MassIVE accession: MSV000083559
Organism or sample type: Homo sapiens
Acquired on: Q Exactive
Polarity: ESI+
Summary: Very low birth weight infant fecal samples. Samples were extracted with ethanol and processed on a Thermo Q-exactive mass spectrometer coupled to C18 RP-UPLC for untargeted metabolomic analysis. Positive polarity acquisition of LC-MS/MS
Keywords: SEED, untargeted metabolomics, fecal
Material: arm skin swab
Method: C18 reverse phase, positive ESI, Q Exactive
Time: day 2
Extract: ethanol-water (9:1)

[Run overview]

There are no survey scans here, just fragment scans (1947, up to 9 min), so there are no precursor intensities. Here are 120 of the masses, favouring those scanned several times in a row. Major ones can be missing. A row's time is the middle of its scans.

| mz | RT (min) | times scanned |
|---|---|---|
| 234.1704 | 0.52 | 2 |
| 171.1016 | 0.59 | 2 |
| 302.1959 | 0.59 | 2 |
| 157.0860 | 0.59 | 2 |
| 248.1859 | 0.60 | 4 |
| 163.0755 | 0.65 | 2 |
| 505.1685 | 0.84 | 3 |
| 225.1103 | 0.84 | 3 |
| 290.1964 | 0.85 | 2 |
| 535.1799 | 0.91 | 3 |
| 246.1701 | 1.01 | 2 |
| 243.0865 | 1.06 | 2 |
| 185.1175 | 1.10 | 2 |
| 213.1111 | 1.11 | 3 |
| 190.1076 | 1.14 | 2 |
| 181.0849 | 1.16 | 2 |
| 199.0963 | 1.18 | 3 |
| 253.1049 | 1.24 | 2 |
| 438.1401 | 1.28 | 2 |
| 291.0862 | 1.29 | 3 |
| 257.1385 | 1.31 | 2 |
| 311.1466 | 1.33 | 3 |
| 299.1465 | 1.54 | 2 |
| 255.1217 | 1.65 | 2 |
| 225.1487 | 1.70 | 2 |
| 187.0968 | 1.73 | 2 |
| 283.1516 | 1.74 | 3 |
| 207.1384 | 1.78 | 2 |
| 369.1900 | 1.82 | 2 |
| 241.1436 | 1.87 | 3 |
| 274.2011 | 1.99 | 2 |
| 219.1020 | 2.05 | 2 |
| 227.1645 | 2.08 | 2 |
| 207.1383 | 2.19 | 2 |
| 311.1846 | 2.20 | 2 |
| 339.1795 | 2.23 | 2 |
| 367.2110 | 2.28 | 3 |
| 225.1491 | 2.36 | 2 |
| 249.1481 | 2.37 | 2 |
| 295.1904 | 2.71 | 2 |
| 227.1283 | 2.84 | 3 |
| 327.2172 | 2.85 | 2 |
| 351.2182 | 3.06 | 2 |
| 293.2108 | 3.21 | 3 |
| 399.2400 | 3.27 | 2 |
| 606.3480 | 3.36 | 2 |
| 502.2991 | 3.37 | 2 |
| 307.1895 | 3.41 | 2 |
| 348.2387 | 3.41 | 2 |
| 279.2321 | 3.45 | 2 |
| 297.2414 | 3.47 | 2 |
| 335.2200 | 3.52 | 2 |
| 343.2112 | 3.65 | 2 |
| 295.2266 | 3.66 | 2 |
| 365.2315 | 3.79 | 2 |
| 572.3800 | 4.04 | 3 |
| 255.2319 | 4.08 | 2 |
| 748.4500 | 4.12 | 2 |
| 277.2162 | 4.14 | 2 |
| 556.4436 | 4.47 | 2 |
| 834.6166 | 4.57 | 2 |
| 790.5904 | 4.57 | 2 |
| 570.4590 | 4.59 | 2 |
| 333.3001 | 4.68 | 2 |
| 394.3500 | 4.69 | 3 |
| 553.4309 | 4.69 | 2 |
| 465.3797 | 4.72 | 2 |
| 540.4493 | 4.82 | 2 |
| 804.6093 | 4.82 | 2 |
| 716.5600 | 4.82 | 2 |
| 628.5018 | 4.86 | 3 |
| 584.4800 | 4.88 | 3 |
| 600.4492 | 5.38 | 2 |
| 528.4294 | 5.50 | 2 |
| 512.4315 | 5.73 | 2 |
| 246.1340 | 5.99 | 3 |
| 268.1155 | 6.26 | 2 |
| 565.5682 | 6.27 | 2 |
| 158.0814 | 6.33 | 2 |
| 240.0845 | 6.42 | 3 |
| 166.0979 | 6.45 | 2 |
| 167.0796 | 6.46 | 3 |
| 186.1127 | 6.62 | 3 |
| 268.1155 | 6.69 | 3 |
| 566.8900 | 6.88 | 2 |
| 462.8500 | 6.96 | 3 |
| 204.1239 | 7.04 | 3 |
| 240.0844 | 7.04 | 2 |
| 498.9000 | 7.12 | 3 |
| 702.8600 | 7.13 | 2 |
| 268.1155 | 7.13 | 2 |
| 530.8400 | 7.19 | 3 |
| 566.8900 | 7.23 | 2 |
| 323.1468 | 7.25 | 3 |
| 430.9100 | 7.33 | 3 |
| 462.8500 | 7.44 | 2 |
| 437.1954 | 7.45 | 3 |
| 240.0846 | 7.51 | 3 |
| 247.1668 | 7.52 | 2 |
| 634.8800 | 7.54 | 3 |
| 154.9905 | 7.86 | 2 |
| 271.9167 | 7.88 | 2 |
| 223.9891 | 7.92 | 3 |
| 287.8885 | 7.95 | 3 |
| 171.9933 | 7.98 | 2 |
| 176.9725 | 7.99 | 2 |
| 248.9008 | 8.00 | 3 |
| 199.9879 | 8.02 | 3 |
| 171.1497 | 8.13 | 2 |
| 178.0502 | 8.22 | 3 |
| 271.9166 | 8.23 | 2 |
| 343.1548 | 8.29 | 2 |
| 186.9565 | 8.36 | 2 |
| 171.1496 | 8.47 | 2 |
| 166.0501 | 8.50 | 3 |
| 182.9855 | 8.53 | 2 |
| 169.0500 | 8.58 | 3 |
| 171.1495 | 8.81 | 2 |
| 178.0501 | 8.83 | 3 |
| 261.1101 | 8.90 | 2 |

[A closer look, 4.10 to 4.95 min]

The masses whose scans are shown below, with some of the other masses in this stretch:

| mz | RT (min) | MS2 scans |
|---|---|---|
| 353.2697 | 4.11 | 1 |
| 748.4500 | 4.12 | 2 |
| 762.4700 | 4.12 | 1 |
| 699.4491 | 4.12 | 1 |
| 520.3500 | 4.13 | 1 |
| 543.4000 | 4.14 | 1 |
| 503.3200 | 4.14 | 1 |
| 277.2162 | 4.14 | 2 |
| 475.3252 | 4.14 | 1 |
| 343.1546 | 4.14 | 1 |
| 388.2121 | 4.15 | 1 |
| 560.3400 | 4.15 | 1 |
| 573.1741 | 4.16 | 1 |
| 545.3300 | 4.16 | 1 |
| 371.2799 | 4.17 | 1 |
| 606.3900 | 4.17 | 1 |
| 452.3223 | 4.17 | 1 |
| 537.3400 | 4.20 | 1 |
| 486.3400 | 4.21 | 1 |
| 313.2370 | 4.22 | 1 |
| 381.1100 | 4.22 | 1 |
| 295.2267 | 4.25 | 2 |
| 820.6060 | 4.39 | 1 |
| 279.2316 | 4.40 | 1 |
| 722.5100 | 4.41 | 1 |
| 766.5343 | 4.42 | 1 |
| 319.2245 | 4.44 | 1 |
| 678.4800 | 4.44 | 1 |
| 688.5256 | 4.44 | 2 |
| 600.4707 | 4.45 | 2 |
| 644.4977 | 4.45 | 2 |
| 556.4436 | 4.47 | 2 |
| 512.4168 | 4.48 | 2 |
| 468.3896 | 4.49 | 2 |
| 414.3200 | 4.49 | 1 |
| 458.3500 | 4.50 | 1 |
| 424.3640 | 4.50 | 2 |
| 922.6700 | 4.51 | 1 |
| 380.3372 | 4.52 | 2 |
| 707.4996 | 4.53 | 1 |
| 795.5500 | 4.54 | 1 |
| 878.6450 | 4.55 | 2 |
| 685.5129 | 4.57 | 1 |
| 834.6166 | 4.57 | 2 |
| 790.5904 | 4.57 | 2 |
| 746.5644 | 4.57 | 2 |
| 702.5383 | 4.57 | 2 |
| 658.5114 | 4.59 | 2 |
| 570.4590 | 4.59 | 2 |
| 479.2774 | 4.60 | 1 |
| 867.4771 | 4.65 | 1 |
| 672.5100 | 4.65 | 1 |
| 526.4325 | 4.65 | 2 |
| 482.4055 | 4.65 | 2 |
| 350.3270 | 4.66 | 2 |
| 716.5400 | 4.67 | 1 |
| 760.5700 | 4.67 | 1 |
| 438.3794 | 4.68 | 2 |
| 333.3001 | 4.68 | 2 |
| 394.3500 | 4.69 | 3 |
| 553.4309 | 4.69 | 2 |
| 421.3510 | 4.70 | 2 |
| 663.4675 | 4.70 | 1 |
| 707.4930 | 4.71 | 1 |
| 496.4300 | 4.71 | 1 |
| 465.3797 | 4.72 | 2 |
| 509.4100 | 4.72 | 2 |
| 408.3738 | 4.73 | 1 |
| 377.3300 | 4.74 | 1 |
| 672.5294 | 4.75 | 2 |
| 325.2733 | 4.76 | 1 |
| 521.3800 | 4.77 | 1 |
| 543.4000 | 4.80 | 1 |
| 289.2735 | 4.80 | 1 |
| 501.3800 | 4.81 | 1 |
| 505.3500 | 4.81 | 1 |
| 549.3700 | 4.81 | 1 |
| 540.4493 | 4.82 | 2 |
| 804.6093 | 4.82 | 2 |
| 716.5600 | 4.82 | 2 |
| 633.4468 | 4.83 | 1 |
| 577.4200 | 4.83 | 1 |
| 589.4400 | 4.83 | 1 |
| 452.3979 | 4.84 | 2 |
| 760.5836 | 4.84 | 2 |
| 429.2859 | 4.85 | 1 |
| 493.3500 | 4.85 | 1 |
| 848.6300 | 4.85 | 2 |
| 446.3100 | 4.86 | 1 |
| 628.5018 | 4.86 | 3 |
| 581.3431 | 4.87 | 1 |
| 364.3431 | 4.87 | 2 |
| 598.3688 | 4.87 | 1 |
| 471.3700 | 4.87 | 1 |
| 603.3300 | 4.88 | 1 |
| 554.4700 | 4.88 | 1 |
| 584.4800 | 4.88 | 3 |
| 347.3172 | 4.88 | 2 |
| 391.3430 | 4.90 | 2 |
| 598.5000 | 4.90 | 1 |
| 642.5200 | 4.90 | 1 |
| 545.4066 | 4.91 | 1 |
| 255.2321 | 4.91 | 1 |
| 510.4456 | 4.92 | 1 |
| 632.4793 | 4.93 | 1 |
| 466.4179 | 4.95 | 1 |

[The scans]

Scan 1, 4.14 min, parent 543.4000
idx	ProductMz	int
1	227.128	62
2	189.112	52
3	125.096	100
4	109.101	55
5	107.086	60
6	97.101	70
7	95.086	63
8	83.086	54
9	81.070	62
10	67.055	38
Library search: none. Tentative formulas, best first: C29H55N2O7+ 0.14. Fragments with one fitting formula: 109.101 C8H13+, 107.086 C8H11+, 97.101 C7H13+, 95.086 C7H11+, 83.086 C6H11+, 81.070 C6H9+, 67.055 C5H7+.

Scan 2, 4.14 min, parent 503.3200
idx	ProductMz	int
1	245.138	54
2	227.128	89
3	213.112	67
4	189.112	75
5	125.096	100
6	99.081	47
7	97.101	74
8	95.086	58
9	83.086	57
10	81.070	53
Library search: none. Formula: undetermined. Fragments with one fitting formula: 97.101 C7H13+, 95.086 C7H11+, 83.086 C6H11+, 81.070 C6H9+.

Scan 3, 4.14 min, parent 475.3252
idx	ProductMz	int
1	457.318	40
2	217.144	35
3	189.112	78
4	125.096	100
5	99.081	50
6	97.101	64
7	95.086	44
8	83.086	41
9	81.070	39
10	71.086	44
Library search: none. Tentative formulas, best first: C25H47O8+ 0.57; C23H48NaO8+ 0.19. If right, neutral C25H46O8, [M+H]+. If C25H47O8+: fragment formulas: 457.318 C25H45O7+, 217.144 C11H21O4+, 189.112 C9H17O4+, 99.081 C6H11O+, 97.101 C7H13+, 95.086 C7H11+, 83.086 C6H11+, 81.070 C6H9+, 71.086 C5H11+.

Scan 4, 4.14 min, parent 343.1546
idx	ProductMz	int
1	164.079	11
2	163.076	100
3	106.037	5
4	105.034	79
[M+H]+ of C20H22O5; best candidate, uncertain: Di(propylene glycol) dibenzoate, CC(COCC(C)OC(=O)c1ccccc1)OC(=O)c1ccccc1. Confidence 0.61. Likely class: Benzene and substituted derivatives.
Fragment ions:
- 105.034: C7H5O+
- 163.076: C10H11O2+
Candidates for C20H22O5 [M+H]+, with the chance of each:
- Di(propylene glycol) dibenzoate, CC(COCC(C)OC(=O)c1ccccc1)OC(=O)c1ccccc1 (0.61)
- 2-(2-benzoyloxypropoxy)propyl benzoate, CC(COC(=O)c1ccccc1)OCC(C)OC(=O)c1ccccc1 (0.11)
- 3-(3-benzoyloxypropoxy)propyl benzoate, O=C(OCCCOCCCOC(=O)c1ccccc1)c1ccccc1 (0.10)
- 2-(1-benzoyloxypropan-2-yloxy)propyl benzoate, CC(COC(=O)c1ccccc1)OC(C)COC(=O)c1ccccc1 (0.09)
- something else (0.09)

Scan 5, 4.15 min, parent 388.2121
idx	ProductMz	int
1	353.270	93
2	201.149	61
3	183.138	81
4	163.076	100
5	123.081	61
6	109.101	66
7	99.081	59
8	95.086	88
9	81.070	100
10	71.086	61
Ion formula C22H30NO5+; adduct and structure open. This scan alone may not settle the call. Confidence 0.95.
Fragment ions:
- 71.086: C5H11+
- 81.070: C6H9+
- 95.086: C7H11+
- 99.081: C6H11O+
- 109.101: C8H13+
- 163.076: C10H11O2+
- 183.138: C11H19O2+
- 201.149: C11H21O3+

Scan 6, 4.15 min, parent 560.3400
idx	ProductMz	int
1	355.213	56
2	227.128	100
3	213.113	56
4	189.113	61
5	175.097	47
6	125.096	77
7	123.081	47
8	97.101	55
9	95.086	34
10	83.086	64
Ion formula probably C28H50NO10+.
Fragment ions:
- 83.086: C6H11+
- 95.086: C7H11+
- 97.101: C7H13+
- 175.097: C8H15O4+
- 189.113: C9H17O4+
- 213.113: C11H17O4+
- 227.128: C12H19O4+
- 355.213: C19H31O6+

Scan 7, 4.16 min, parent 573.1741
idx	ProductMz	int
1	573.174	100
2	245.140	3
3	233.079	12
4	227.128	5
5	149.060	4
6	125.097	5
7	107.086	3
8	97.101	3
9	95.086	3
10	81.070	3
Ion C30H30NaO10+, likely [M+Na]+ of C30H30O10; structure open. This scan alone may not settle the call. Confidence 0.75.
Fragment ions:
- 81.070: C6H9+
- 95.086: C7H11+
- 97.101: C7H13+
- 107.086: C8H11+
- 149.060: C9H9O2+
- 227.128: C12H19O4+
- 233.079: C11H14NaO4+
- 245.140: C12H21O5+
- 573.174: C30H30NaO10+ (precursor)
Candidates for C30H30O10 [M+Na]+, with the chance of each:
- O=C(OCCOCCOC(=O)c1ccccc1C(=O)OCCOCCOC(=O)c1ccccc1)c1ccccc1 (in silico) (0.16)
- something else (0.84)

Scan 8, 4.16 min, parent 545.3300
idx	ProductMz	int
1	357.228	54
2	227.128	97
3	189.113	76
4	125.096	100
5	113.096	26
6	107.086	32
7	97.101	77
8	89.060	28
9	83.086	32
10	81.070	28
Ion formula probably C28H49O10+.
Fragment ions:
- 81.070: C6H9+
- 83.086: C6H11+
- 89.060: C4H9O2+
- 97.101: C7H13+
- 107.086: C8H11+
- 113.096: C7H13O+
- 189.113: C9H17O4+
- 227.128: C12H19O4+
- 357.228: C19H33O6+

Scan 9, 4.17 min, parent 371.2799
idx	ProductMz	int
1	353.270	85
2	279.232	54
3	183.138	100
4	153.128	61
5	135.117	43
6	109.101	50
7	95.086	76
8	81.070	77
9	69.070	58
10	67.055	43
Tentatively the lipid MG 18:2;O (C21H38O5, [M+H]+). Confidence 0.55.
Fragment ions:
- 67.055: C5H7+
- 69.070: C5H9+
- 81.070: C6H9+
- 95.086: C7H11+
- 109.101: C8H13+
- 135.117: C10H15+
- 153.128: C10H17O+
- 183.138: C11H19O2+
- 279.232: C18H31O2+
- 353.270: C21H37O4+

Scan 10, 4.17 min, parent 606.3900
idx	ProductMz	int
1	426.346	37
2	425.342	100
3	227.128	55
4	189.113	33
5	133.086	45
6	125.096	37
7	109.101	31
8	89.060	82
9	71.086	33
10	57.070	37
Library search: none. Formula: undetermined. Fragments with one fitting formula: 109.101 C8H13+, 89.060 C4H9O2+, 71.086 C5H11+, 57.070 C4H9+.

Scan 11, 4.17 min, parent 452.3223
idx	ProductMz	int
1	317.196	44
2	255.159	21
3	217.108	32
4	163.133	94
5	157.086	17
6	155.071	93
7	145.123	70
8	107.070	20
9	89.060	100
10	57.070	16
Likely Bis[2-(2-butoxyethoxy)ethyl] hexandioate, CCCCOCCOCCOC(=O)CCCCC(=O)OCCOCCOCCCC (C22H42O8, [M+NH4]+). Confidence 0.71.
Fragment ions:
- 57.070: C4H9+ (piece *CCCC)
- 89.060: C4H9O2+
- 107.070: C4H11O3+
- 145.123: C8H17O2+ (piece *CCOCCOCCCC)
- 155.071: C8H11O3+
- 157.086: C8H13O3+
- 163.133: C8H19O3+ (piece *OCCOCCOCCCC)
- 217.108: C10H17O5+
Candidates for C22H42O8 [M+NH4]+, with the chance of each:
- Bis[2-(2-butoxyethoxy)ethyl] hexandioate, CCCCOCCOCCOC(=O)CCCCC(=O)OCCOCCOCCCC (0.71)
- bis[2-(2-butoxyethoxy)ethyl] 2-propylpropanedioate, CCCCOCCOCCOC(=O)C(CCC)C(=O)OCCOCCOCCCC (0.03)
- something else (0.26)

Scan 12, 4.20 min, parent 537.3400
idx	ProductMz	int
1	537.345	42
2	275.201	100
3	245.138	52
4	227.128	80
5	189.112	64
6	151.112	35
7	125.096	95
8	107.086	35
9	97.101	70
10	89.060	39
Ion formula probably C30H49O8+. This scan alone may not settle the call. Confidence 0.83.
Fragment ions:
- 97.101: C7H13+
- 107.086: C8H11+
- 151.112: C10H15O+
- 189.112: C9H17O4+
- 227.128: C12H19O4+
- 245.138: C12H21O5+
- 275.201: C18H27O2+
- 537.345: C30H49O8+ (precursor)

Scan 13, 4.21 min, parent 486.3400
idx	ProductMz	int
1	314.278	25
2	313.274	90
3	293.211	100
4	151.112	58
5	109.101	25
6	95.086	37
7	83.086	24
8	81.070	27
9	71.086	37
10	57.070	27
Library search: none. Tentative formulas, best first: C26H48NO7+ 0.12. Fragments with one fitting formula: 109.101 C8H13+, 95.086 C7H11+, 83.086 C6H11+, 81.070 C6H9+, 71.086 C5H11+, 57.070 C4H9+.

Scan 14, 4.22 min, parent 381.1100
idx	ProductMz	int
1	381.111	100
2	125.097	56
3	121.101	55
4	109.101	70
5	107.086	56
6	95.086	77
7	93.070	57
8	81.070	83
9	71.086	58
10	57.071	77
Appears at about the same time as scan 4, and together they fit one molecule, C20H22O5, as [M+H]+ there and [M+K]+ here. That would make the ion C20H22KO5+.
Fragment ions:
- 57.071: C4H9+
- 71.086: C5H11+
- 81.070: C6H9+
- 93.070: C7H9+
- 95.086: C7H11+
- 107.086: C8H11+
- 109.101: C8H13+
- 381.111: C20H22KO5+ (precursor)

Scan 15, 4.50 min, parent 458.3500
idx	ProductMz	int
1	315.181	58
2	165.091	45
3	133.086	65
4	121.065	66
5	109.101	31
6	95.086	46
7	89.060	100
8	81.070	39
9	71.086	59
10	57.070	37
Ion C25H48NO6+, likely [M+NH4]+ of C25H44O6; structure open. Confidence 0.98.
Fragment ions:
- 57.070: C4H9+
- 71.086: C5H11+
- 81.070: C6H9+
- 95.086: C7H11+
- 109.101: C8H13+
- 121.065: C8H9O+
- 165.091: C10H13O2+
- 315.181: C16H27O6+
Candidates for C25H44O6 [M+NH4]+, with the chance of each:
- CCCCCCC(C)(C)c1ccc(OCCOCCOCCOCCOCCO)cc1 (0.15)
- CCCCCCCCCc1ccc(OCCOCCOCCOCCOCCO)cc1 (0.12)
- something else (0.73)

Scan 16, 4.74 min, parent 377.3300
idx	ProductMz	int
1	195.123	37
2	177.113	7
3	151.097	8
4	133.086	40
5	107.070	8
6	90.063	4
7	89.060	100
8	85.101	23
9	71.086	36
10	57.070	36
Ion C21H45O5+, likely [M+H]+ of C21H44O5; structure open. Confidence 0.75.
Fragment ions:
- 57.070: C4H9+
- 71.086: C5H11+
- 85.101: C6H13+
- 107.070: C4H11O3+
- 151.097: C6H15O4+
- 195.123: C8H19O5+
Candidates for C21H44O5 [M+H]+, with the chance of each:
- 2-[2-[2-(2-tridecoxyethoxy)ethoxy]ethoxy]ethanol, CCCCCCCCCCCCCOCCOCCOCCOCCO (0.44)
- something else (0.56)

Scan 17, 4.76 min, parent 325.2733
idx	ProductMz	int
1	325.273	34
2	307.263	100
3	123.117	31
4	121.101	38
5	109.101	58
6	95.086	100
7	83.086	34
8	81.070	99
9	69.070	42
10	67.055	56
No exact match. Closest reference: FA 16:1 ([M+H-H2O]+ 237.2213), shifted by +88.0524 (+C4H8O2). That gives C20H37O3+. The scaffold is a hypothesis.
Fragment ions:
- 67.055: C5H7+
- 69.070: C5H9+
- 81.070: C6H9+
- 83.086: C6H11+
- 95.086: C7H11+
- 109.101: C8H13+
- 123.117: C9H15+
- 307.263: C20H35O2+
- 325.273: C20H37O3+ (precursor)

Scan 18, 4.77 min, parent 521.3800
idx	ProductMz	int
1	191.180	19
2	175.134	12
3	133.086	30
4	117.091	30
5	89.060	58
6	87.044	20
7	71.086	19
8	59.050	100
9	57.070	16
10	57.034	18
Ion formula probably C29H54NaO6+. The call may need more than this one scan. Confidence 0.66.
Fragment ions:
- 57.034: C3H5O+
- 57.070: C4H9+
- 59.050: C3H7O+
- 71.086: C5H11+
- 87.044: C4H7O2+
- 117.091: C6H13O2+
- 175.134: C9H19O3+
- 191.180: C14H23+

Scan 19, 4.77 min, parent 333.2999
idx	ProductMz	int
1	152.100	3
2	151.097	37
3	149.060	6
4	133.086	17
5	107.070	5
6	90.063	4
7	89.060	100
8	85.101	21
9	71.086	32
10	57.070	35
Tentatively 2-[2-(2-tridecoxyethoxy)ethoxy]ethanol, CCCCCCCCCCCCCOCCOCCOCCO or a related isomer (C19H40O4, [M+H]+). Confidence 0.65. Likely class: Organooxygen compounds.
Fragment ions:
- 57.070: C4H9+
- 71.086: C5H11+
- 85.101: C6H13+
- 107.070: C4H11O3+
- 151.097: C6H15O4+

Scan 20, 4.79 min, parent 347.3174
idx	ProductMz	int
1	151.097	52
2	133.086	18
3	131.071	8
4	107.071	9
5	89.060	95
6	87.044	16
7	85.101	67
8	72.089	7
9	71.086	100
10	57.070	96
Ion formula probably C20H43O4+. Confidence 0.70.
Fragment ions:
- 57.070: C4H9+
- 71.086: C5H11+
- 85.101: C6H13+
- 87.044: C4H7O2+
- 107.071: C4H11O3+
- 131.071: C6H11O3+
- 151.097: C6H15O4+
Candidates for C20H42O4 [M+H]+, with the chance of each:
- 2-[2-(2-tetradecoxyethoxy)ethoxy]ethanol, CCCCCCCCCCCCCCOCCOCCOCCO (0.43)
- something else (0.57)

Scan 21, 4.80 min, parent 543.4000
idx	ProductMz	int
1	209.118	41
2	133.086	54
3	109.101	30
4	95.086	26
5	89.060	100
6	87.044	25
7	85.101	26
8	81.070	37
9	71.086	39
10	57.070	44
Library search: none. Tentative formulas, best first: C29H55N2O7+ 0.10. Fragments with one fitting formula: 109.101 C8H13+, 95.086 C7H11+, 89.060 C4H9O2+, 87.044 C4H7O2+, 85.101 C6H13+, 81.070 C6H9+, 71.086 C5H11+, 57.070 C4H9+.

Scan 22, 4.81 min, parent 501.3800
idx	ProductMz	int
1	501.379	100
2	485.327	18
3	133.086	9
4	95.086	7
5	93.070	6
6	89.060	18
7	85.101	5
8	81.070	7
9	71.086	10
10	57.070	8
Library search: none. Tentative formulas, best first: C28H53O7+ 0.42. Fragments with one fitting formula: 95.086 C7H11+, 93.070 C7H9+, 89.060 C4H9O2+, 85.101 C6H13+, 81.070 C6H9+, 71.086 C5H11+, 57.070 C4H9+.

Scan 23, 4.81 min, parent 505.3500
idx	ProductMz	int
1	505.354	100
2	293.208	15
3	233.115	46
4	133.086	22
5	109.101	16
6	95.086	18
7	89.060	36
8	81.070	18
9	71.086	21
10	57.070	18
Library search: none. Tentative formulas, best first: C28H50NaO6+ 0.15. Fragments with one fitting formula: 109.101 C8H13+, 95.086 C7H11+, 89.060 C4H9O2+, 81.070 C6H9+, 71.086 C5H11+, 57.070 C4H9+.

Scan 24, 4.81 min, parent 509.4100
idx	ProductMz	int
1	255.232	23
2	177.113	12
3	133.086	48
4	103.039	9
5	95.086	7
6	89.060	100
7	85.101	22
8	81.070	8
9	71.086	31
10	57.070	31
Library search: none. Formula: undetermined. Fragments with one fitting formula: 103.039 C4H7O3+, 95.086 C7H11+, 89.060 C4H9O2+, 85.101 C6H13+, 81.070 C6H9+, 71.086 C5H11+, 57.070 C4H9+.

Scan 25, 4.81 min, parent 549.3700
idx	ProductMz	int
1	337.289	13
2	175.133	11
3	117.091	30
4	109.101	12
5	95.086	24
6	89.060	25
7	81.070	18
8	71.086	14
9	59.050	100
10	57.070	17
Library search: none. Tentative formulas, best first: C34H49N2O4+ 0.19; C32H54O5P+ 0.16. Fragments with one fitting formula: 109.101 C8H13+, 95.086 C7H11+, 89.060 C4H9O2+, 81.070 C6H9+, 71.086 C5H11+, 59.050 C3H7O+, 57.070 C4H9+.

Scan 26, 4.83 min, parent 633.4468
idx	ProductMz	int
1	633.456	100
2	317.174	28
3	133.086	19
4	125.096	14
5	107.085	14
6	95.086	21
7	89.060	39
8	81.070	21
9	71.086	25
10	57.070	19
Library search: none. Formula: undetermined. Fragments with one fitting formula: 107.085 C8H11+, 95.086 C7H11+, 89.060 C4H9O2+, 81.070 C6H9+, 71.086 C5H11+, 57.070 C4H9+.

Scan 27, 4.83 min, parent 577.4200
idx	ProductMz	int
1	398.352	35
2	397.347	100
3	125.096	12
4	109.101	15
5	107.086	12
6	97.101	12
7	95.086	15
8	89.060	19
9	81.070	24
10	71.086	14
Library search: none. Tentative formulas, best first: C33H57N2O6+ 0.13. Fragments with one fitting formula: 109.101 C8H13+, 107.086 C8H11+, 97.101 C7H13+, 95.086 C7H11+, 89.060 C4H9O2+, 81.070 C6H9+, 71.086 C5H11+.

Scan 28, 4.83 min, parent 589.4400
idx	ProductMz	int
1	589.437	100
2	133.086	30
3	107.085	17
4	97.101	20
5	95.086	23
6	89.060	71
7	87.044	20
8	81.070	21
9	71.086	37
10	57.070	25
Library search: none. Formula: undetermined. Fragments with one fitting formula: 107.085 C8H11+, 97.101 C7H13+, 95.086 C7H11+, 89.060 C4H9O2+, 87.044 C4H7O2+, 81.070 C6H9+, 71.086 C5H11+, 57.070 C4H9+.

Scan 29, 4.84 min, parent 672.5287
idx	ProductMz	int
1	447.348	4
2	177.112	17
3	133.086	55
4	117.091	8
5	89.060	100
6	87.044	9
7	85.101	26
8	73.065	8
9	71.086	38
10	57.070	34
Tentatively CCCCCCCCCCCCCCOCCOCCOCCOCCOCCOCCOCCOCCOCCOCCO or a related isomer (C34H70O11, [M+NH4]+). Confidence 0.59. Likely class: Organooxygen compounds.
Fragment ions:
- 57.070: C4H9+
- 71.086: C5H11+
- 73.065: C4H9O+
- 85.101: C6H13+
- 87.044: C4H7O2+
- 89.060: C4H9O2+
- 117.091: C6H13O2+
- 133.086: C6H13O3+
- 177.112: C8H17O4+

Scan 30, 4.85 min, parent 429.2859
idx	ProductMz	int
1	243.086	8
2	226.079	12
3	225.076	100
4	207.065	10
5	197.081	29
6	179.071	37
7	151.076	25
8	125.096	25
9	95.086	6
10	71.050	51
Ion C23H41O7+, likely [M+H]+ of C23H40O7; structure open. Confidence 0.89.
Fragment ions:
- 71.050: C4H7O+
- 95.086: C7H11+
- 151.076: C9H11O2+
- 179.071: C10H11O3+
- 197.081: C10H13O4+
- 207.065: C11H11O4+
- 225.076: C11H13O5+
- 243.086: C11H15O6+

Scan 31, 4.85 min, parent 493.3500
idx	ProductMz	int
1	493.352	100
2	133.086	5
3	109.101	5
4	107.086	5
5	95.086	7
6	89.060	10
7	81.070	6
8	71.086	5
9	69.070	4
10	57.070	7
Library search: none. Tentative formulas, best first: C29H49O6+ 0.26. Fragments with one fitting formula: 109.101 C8H13+, 107.086 C8H11+, 95.086 C7H11+, 89.060 C4H9O2+, 81.070 C6H9+, 71.086 C5H11+, 69.070 C5H9+, 57.070 C4H9+.

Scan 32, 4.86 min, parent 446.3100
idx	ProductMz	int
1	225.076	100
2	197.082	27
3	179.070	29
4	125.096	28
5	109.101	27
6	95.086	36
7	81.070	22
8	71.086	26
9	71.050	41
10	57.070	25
Elutes with scan 30, and together they fit one molecule, C23H40O7, as [M+H]+ there and [M+NH4]+ here. The ion is then C23H44NO7+.
Fragment ions:
- 57.070: C4H9+
- 71.050: C4H7O+
- 71.086: C5H11+
- 81.070: C6H9+
- 95.086: C7H11+
- 109.101: C8H13+
- 179.070: C10H11O3+
- 197.082: C10H13O4+
- 225.076: C11H13O5+

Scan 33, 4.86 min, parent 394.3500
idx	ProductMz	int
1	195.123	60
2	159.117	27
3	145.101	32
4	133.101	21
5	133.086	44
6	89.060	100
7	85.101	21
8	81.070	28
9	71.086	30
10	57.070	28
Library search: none. Formula: undetermined. Fragments with one fitting formula: 159.117 C12H15+, 145.101 C11H13+, 133.101 C10H13+, 89.060 C4H9O2+, 85.101 C6H13+, 81.070 C6H9+, 71.086 C5H11+, 57.070 C4H9+.

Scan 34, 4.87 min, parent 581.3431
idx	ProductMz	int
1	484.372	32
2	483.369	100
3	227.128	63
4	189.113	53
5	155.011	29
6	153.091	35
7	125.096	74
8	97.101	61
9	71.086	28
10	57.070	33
Probably PA 25:1;O2, C28H53O10P, as [M+H]+. Confidence 0.85.
Fragment ions:
- 57.070: C4H9+
- 71.086: C5H11+
- 97.101: C7H13+
- 153.091: C9H13O2+
- 155.011: C3H8O5P+
- 189.113: C9H17O4+
- 227.128: C12H19O4+
- 483.369: C28H51O6+

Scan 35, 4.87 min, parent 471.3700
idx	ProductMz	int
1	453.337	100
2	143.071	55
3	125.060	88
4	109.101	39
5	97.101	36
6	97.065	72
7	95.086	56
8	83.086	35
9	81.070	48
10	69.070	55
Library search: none. Tentative formulas, best first: C28H47N4O2+ 0.58. If right, neutral C28H46N4O2, [M+H]+. If C28H47N4O2+: peaks explained: 125.060 C7H9O2+, 109.101 C8H13+, 97.101 C7H13+, 97.065 C6H9O+, 95.086 C7H11+, 83.086 C6H11+, 81.070 C6H9+, 69.070 C5H9+.

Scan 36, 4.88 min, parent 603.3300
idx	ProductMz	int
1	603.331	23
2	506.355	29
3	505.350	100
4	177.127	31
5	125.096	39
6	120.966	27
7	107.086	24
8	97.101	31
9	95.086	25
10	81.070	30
Tentatively the lipid PA 25:1;O2 (C28H53O10P, [M+Na]+). This ion alone may not settle the call. Confidence 0.55.
Fragment ions:
- 81.070: C6H9+
- 95.086: C7H11+
- 97.101: C7H13+
- 107.086: C8H11+
- 177.127: C12H17O+
- 505.350: C28H50NaO6+
- 603.331: C28H53NaO10P+ (precursor)

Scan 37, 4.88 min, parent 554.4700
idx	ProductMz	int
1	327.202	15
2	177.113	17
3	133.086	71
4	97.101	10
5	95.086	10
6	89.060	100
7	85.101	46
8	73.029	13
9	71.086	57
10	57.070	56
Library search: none. Formula: undetermined. Fragments with one fitting formula: 97.101 C7H13+, 95.086 C7H11+, 89.060 C4H9O2+, 85.101 C6H13+, 73.029 C3H5O2+, 71.086 C5H11+, 57.070 C4H9+.

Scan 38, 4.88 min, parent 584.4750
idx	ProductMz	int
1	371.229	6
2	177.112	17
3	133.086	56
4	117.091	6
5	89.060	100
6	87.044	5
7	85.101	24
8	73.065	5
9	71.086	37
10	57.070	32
Tentatively CCCCCCCCCCCCCCOCCOCCOCCOCCOCCOCCOCCOCCO or a related isomer (C30H62O9, [M+NH4]+). Confidence 0.51. Likely class: Organooxygen compounds.
Fragment ions:
- 57.070: C4H9+
- 71.086: C5H11+
- 73.065: C4H9O+
- 85.101: C6H13+
- 87.044: C4H7O2+
- 89.060: C4H9O2+
- 117.091: C6H13O2+
- 133.086: C6H13O3+
- 177.112: C8H17O4+
- 371.229: C16H35O9+

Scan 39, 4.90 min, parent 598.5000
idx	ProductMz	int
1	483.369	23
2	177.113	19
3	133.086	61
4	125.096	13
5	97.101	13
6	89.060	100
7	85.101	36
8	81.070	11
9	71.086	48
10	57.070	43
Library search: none. Formula: undetermined. Fragments with one fitting formula: 97.101 C7H13+, 89.060 C4H9O2+, 85.101 C6H13+, 81.070 C6H9+, 71.086 C5H11+, 57.070 C4H9+.

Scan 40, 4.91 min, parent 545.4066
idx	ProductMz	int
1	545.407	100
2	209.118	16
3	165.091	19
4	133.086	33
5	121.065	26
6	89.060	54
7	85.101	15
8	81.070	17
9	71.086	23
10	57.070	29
Ion formula probably C28H58NaO8+. This ion alone may not settle the call. Confidence 0.52.
Fragment ions:
- 57.070: C4H9+
- 71.086: C5H11+
- 81.070: C6H9+
- 85.101: C6H13+
- 121.065: C8H9O+
- 165.091: C10H13O2+
- 209.118: C12H17O3+
- 545.407: C28H58NaO8+ (precursor)

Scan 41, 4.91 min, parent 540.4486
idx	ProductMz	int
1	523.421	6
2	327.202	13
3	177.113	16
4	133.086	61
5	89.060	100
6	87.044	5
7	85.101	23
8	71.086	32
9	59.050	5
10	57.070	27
Tentatively CCCCCCCCCCCCCCOCCOCCOCCOCCOCCOCCOCCO or a related isomer (C28H58O8, [M+NH4]+). Confidence 0.53. Likely class: Organooxygen compounds.
Fragment ions:
- 57.070: C4H9+
- 59.050: C3H7O+
- 71.086: C5H11+
- 85.101: C6H13+
- 87.044: C4H7O2+
- 327.202: C14H31O8+
- 523.421: C28H59O8+

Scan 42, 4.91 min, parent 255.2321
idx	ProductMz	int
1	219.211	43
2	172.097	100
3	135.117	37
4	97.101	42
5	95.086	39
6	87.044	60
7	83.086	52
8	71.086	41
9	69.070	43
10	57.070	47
Ion formula C16H31O2+; adduct and structure open. Confidence 1.00.
Fragment ions:
- 57.070: C4H9+
- 69.070: C5H9+
- 71.086: C5H11+
- 83.086: C6H11+
- 87.044: C4H7O2+
- 95.086: C7H11+
- 97.101: C7H13+
- 135.117: C10H15+
- 219.211: C16H27+

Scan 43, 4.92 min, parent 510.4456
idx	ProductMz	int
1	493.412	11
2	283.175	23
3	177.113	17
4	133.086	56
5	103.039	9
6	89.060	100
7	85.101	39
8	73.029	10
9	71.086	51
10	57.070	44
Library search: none. Formula: undetermined. Fragments with one fitting formula: 103.039 C4H7O3+, 89.060 C4H9O2+, 85.101 C6H13+, 73.029 C3H5O2+, 71.086 C5H11+, 57.070 C4H9+.

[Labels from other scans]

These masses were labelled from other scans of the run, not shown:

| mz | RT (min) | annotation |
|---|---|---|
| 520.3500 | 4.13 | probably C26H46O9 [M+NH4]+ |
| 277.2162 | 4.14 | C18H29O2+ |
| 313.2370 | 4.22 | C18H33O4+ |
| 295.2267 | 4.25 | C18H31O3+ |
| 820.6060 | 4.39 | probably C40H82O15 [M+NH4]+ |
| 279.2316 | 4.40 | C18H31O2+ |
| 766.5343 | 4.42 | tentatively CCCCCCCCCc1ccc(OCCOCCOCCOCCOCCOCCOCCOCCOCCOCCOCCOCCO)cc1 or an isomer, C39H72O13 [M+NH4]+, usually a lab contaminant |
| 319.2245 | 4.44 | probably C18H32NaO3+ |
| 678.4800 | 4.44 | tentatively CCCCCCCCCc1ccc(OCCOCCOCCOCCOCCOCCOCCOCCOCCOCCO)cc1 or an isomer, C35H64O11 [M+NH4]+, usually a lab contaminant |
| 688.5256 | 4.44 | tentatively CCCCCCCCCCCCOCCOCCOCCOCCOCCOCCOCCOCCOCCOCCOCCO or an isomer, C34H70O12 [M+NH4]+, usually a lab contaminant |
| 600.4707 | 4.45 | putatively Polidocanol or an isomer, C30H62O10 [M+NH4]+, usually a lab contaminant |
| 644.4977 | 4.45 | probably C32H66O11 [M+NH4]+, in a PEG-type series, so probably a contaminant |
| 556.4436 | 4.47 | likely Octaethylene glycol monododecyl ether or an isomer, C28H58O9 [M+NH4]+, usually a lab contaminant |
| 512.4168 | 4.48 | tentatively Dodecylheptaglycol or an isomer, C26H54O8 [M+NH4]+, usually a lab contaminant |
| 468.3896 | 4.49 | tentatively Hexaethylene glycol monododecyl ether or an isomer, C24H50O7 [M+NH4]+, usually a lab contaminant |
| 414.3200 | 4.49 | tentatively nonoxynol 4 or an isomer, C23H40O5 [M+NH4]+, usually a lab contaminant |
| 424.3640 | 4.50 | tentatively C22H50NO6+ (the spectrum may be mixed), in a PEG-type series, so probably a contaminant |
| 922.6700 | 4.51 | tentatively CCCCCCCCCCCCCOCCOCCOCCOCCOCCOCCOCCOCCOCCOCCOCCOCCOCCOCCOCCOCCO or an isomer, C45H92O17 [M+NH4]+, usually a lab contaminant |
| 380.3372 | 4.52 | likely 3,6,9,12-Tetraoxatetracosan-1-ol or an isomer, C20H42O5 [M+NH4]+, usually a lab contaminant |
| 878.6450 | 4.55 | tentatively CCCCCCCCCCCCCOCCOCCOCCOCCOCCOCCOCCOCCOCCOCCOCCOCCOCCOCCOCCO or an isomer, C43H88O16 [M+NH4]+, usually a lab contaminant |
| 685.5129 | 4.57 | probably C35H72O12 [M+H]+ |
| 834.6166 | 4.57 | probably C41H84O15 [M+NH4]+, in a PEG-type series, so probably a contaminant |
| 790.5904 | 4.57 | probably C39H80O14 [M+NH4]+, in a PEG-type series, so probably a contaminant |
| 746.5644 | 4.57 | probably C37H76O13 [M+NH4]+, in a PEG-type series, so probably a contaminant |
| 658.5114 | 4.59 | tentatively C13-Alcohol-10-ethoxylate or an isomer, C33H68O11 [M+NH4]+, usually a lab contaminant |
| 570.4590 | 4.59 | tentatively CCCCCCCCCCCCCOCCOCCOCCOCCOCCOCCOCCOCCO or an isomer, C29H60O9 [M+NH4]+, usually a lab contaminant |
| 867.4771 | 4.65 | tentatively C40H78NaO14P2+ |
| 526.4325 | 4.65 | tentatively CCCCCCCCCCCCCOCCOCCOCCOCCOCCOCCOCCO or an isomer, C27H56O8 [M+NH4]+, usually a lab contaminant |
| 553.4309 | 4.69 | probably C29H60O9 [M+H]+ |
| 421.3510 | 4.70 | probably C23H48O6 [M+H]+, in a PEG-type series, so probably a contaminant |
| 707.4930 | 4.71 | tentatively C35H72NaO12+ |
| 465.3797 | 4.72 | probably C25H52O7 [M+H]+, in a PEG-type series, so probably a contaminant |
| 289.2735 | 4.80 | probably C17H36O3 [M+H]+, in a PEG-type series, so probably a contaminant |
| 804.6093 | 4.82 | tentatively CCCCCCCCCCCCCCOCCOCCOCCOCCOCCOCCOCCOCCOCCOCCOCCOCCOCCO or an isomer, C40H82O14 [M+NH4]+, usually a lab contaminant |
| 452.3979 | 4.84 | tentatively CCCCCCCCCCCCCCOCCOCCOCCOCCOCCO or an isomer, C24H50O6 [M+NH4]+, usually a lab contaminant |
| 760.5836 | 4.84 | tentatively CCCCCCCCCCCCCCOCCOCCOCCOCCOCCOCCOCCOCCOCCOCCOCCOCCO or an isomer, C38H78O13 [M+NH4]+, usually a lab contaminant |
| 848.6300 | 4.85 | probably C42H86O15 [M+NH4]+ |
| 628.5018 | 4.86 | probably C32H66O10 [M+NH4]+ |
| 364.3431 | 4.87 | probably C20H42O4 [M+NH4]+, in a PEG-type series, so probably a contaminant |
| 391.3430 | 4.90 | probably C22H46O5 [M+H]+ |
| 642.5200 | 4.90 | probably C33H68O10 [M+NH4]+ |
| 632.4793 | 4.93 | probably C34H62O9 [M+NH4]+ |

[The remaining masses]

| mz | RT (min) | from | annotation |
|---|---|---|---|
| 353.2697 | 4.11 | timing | probably [M+H-H2O]+ of the molecule that gives 371.2799 (tentatively MG 18:2;O) |
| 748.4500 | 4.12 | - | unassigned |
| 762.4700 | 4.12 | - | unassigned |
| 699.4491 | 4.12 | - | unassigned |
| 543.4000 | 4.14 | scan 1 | unassigned |
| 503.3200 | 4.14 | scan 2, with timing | probably [M+H]+ of the molecule that gives 520.3500 (C26H46O9) |
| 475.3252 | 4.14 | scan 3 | unassigned |
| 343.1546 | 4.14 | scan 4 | tentatively Di(propylene glycol) dibenzoate, C20H22O5 [M+H]+, usually a lab contaminant |
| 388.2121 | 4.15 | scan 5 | probably C22H30NO5+ |
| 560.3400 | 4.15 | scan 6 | tentatively C28H50NO10+ |
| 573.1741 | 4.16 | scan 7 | probably C30H30O10 [M+Na]+ |
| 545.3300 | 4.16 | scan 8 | tentatively C28H49O10+ |
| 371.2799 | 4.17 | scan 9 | tentatively MG 18:2;O, C21H38O5 [M+H]+ |
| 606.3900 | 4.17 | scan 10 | unassigned |
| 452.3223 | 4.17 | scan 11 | likely Bis[2-(2-butoxyethoxy)ethyl] hexandioate, C22H42O8 [M+NH4]+, usually a lab contaminant |
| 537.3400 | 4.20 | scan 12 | tentatively C30H49O8+ |
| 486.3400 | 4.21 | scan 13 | unassigned |
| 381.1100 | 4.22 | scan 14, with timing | probably [M+K]+ of the molecule that gives 343.1546 (tentatively Di(propylene glycol) dibenzoate), usually a lab contaminant |
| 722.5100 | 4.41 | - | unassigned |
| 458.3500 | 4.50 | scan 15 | probably C25H44O6 [M+NH4]+ |
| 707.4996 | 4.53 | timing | probably [M+Na]+ of the molecule that gives 685.5129 (C35H72O12) |
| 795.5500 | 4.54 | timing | probably [M+Na]+ of the molecule that gives 790.5904 (C39H80O14), in a PEG-type series, so probably a contaminant |
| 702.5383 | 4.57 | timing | probably [M+NH4]+ of the molecule that gives 685.5129 (C35H72O12) |
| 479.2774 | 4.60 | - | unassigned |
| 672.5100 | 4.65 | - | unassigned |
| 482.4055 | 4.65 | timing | probably [M+NH4]+ of the molecule that gives 465.3797 (C25H52O7), in a PEG-type series, so probably a contaminant |
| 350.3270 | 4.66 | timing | probably [M+NH4]+ of the molecule that gives 333.3001 (tentatively 2-[2-(2-tridecoxyethoxy)ethoxy]ethanol or an isomer), usually a lab contaminant |
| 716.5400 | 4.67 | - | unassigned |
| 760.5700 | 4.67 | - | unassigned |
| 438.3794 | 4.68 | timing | probably [M+NH4]+ of the molecule that gives 421.3510 (C23H48O6), in a PEG-type series, so probably a contaminant |
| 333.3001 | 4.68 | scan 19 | tentatively 2-[2-(2-tridecoxyethoxy)ethoxy]ethanol or an isomer, C19H40O4 [M+H]+, usually a lab contaminant |
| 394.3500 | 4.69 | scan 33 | unassigned |
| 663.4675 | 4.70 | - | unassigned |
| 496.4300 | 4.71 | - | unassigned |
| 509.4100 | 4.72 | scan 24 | unassigned |
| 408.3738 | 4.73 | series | likely an ethoxylated polymer, one of a series with steps of C2H4O |
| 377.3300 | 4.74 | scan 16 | probably C21H44O5 [M+H]+ |
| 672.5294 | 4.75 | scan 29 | tentatively CCCCCCCCCCCCCCOCCOCCOCCOCCOCCOCCOCCOCCOCCOCCO or an isomer, C34H70O11 [M+NH4]+, usually a lab contaminant |
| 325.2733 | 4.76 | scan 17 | C20H37O3+ |
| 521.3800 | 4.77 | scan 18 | tentatively C29H54NaO6+ |
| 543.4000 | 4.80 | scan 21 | unassigned |
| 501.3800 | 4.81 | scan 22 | unassigned |
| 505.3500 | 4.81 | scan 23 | unassigned |
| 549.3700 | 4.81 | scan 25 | unassigned |
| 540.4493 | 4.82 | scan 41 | tentatively CCCCCCCCCCCCCCOCCOCCOCCOCCOCCOCCOCCO or an isomer, C28H58O8 [M+NH4]+, usually a lab contaminant |
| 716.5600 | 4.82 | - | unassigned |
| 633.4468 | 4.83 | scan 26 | unassigned |
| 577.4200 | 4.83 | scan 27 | unassigned |
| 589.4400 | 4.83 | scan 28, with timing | probably [M+Na]+ of the molecule that gives 584.4800 (tentatively CCCCCCCCCCCCCCOCCOCCOCCOCCOCCOCCOCCOCCO or an isomer), usually a lab contaminant |
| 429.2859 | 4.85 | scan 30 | probably C23H40O7 [M+H]+ |
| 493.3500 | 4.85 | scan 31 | unassigned |
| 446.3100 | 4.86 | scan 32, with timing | probably [M+NH4]+ of the molecule that gives 429.2859 (C23H40O7) |
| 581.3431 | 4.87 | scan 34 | likely PA 25:1;O2, C28H53O10P [M+H]+ |
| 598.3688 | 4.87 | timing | probably [M+NH4]+ of the molecule that gives 581.3431 (likely PA 25:1;O2) |
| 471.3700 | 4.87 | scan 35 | unassigned |
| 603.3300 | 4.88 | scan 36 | tentatively PA 25:1;O2, C28H53O10P [M+Na]+ |
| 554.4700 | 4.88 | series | likely an ethoxylated polymer, one of a series with steps of C2H4O |
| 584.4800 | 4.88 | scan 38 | tentatively CCCCCCCCCCCCCCOCCOCCOCCOCCOCCOCCOCCOCCO or an isomer, C30H62O9 [M+NH4]+, usually a lab contaminant |
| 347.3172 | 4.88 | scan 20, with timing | probably [M+H]+ of the molecule that gives 364.3431 (C20H42O4), in a PEG-type series, so probably a contaminant |
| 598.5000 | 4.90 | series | likely an ethoxylated polymer, one of a series with steps of C2H4O |
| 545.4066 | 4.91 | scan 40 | tentatively C28H58NaO8+ |
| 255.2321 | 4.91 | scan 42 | C16H31O2+ |
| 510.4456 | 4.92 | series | likely an ethoxylated polymer, one of a series with steps of C2H4O |
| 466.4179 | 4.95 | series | likely an ethoxylated polymer, one of a series with steps of C2H4O |

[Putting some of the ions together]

- At 4.13 min, 2 masses probably come from one molecule, C26H46O9: 520.3500 [M+NH4]+ and 503.3200 [M+H]+.
- At 4.14 min, 2 masses probably come from one molecule, tentatively Di(propylene glycol) dibenzoate (C20H22O5), usually a lab contaminant: 343.1546 [M+H]+ and 381.1100 [M+K]+.
- At 4.17 min, 2 masses probably come from one molecule, tentatively MG 18:2;O (C21H38O5): 371.2799 [M+H]+ and 353.2697 [M+H-H2O]+.
- At 4.57 min, 3 masses probably come from one molecule, C35H72O12: 685.5129 [M+H]+, 707.4996 [M+Na]+ and 702.5383 [M+NH4]+.
- At 4.57 min, 2 masses probably come from one molecule, C39H80O14, in a PEG-type series, so probably a contaminant: 790.5904 [M+NH4]+ and 795.5500 [M+Na]+.
- At 4.68 min, 2 masses probably come from one molecule, tentatively 2-[2-(2-tridecoxyethoxy)ethoxy]ethanol or an isomer (C19H40O4), usually a lab contaminant: 333.3001 [M+H]+ and 350.3270 [M+NH4]+.
- At 4.70 min, 2 masses probably come from one molecule, C23H48O6, in a PEG-type series, so probably a contaminant: 421.3510 [M+H]+ and 438.3794 [M+NH4]+.
- At 4.72 min, 2 masses probably come from one molecule, C25H52O7, in a PEG-type series, so probably a contaminant: 465.3797 [M+H]+ and 482.4055 [M+NH4]+.
- At 4.85 min, 2 masses probably come from one molecule, C23H40O7: 429.2859 [M+H]+ and 446.3100 [M+NH4]+.
- At 4.87 min, 2 masses probably come from one molecule, likely PA 25:1;O2 (C28H53O10P): 581.3431 [M+H]+ and 598.3688 [M+NH4]+.
- At 4.87 min, 2 masses probably come from one molecule, C20H42O4, in a PEG-type series, so probably a contaminant: 364.3431 [M+NH4]+ and 347.3172 [M+H]+.
- At 4.88 min, 2 masses probably come from one molecule, tentatively CCCCCCCCCCCCCCOCCOCCOCCOCCOCCOCCOCCOCCO or an isomer (C30H62O9), usually a lab contaminant: 584.4800 [M+NH4]+ and 589.4400 [M+Na]+.